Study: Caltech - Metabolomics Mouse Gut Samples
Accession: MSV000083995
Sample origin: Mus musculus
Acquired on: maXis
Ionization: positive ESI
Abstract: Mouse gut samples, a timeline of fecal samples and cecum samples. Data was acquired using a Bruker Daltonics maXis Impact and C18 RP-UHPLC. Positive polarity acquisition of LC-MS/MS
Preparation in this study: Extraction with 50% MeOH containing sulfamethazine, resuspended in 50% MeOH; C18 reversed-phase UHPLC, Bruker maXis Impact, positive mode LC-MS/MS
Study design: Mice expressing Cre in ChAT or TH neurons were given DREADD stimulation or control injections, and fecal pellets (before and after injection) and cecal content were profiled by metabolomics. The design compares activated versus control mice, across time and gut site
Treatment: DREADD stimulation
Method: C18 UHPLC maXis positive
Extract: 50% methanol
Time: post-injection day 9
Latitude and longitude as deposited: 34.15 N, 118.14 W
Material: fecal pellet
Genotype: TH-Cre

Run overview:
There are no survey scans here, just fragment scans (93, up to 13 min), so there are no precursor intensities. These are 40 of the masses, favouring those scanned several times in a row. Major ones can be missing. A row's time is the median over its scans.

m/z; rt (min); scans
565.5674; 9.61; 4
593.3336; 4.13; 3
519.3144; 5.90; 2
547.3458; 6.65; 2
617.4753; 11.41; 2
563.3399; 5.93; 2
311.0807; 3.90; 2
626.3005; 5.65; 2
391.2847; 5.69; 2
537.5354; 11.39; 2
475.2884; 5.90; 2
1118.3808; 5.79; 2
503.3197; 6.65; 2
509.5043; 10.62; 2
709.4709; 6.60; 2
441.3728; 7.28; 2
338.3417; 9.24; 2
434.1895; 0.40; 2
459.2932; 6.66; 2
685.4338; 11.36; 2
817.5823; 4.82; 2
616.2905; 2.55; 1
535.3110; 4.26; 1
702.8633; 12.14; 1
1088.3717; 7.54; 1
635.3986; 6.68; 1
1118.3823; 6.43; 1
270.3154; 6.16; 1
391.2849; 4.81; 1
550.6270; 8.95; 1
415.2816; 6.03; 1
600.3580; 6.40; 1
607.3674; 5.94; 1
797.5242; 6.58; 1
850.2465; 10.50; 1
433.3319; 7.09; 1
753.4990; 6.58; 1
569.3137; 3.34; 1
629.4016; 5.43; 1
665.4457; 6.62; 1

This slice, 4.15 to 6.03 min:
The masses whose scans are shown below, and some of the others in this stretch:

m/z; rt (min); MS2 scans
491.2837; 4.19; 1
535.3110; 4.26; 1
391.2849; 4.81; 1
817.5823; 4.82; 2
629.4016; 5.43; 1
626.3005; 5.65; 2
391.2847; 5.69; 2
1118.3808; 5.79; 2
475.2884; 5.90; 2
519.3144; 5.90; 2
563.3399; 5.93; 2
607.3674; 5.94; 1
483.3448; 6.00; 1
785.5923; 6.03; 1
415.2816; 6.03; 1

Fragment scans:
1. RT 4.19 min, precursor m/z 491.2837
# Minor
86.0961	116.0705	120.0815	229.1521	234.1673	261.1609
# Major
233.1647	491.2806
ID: Ion formula probably C27H40N4NaOS+. This scan alone may not settle the call.

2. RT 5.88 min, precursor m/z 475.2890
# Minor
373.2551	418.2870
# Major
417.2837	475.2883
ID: Ion C22H44NaO9+, likely [M+Na]+ of C22H44O9; structure open.
Structure candidates for C22H44O9 [M+Na]+, most likely first:
  CCCCCCCCOCCOCCOCCOCCOCCOCCOCC(=O)O 0.46
  something else 0.54

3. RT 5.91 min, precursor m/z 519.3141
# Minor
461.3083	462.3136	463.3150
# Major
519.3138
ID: Tentatively CCCCCCCCOCCOCCOCCOCCOCCOCCOCCOCC(=O)O (C24H48O10, [M+Na]+). Class: Carboxylic acids and derivatives.
Structure candidates for C24H48O10 [M+Na]+, most likely first:
  CCCCCCCCOCCOCCOCCOCCOCCOCCOCCOCC(=O)O 0.60
  something else 0.40

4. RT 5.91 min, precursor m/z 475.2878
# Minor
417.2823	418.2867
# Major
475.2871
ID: Ion C22H44NaO9+, likely [M+Na]+ of C22H44O9; structure open.
Structure candidates for C22H44O9 [M+Na]+, most likely first:
  CCCCCCCCOCCOCCOCCOCCOCCOCCOCC(=O)O 0.46
  something else 0.54

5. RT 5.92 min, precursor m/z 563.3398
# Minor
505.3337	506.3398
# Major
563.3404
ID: Tentatively CCCCCCCCOCCOCCOCCOCCOCCOCCOCCOCCOCC(=O)O (C26H52O11, [M+Na]+). This scan alone may not settle the call.
Structure candidates for C26H52O11 [M+Na]+, most likely first:
  CCCCCCCCOCCOCCOCCOCCOCCOCCOCCOCCOCC(=O)O 0.60
  something else 0.40

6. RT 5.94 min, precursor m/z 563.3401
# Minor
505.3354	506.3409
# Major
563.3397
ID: Tentatively CCCCCCCCOCCOCCOCCOCCOCCOCCOCCOCCOCC(=O)O (C26H52O11, [M+Na]+). This scan alone may not settle the call.
Structure candidates for C26H52O11 [M+Na]+, most likely first:
  CCCCCCCCOCCOCCOCCOCCOCCOCCOCCOCCOCC(=O)O 0.60
  something else 0.40

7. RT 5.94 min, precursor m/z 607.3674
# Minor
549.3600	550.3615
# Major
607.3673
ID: Ion formula probably C28H56NaO12+.

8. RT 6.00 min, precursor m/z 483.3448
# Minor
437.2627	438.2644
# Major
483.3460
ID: Composition C29H48NaO4+; not identified further. This ion alone may not settle the call.

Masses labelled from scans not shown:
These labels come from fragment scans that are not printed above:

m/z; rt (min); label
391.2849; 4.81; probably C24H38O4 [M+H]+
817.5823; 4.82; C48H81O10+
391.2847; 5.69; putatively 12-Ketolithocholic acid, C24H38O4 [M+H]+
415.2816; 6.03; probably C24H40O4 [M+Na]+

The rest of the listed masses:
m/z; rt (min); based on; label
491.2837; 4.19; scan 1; tentatively C27H40N4NaOS+
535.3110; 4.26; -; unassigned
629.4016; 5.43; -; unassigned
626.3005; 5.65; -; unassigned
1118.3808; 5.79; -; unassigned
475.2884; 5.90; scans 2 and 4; probably C22H44O9 [M+Na]+
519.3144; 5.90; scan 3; tentatively CCCCCCCCOCCOCCOCCOCCOCCOCCOCCOCC(=O)O, C24H48O10 [M+Na]+, usually a lab contaminant
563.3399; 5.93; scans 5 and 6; tentatively CCCCCCCCOCCOCCOCCOCCOCCOCCOCCOCCOCC(=O)O, C26H52O11 [M+Na]+, usually a lab contaminant
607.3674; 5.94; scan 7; tentatively C28H56NaO12+
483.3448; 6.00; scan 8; probably C29H48NaO4+
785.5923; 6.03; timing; probably [2M+H]+ of the molecule that gives 415.2816 (C24H40O4)

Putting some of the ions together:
- At 6.03 min, 2 masses probably come from one molecule, C24H40O4: 415.2816 [M+Na]+ and 785.5923 [2M+H]+.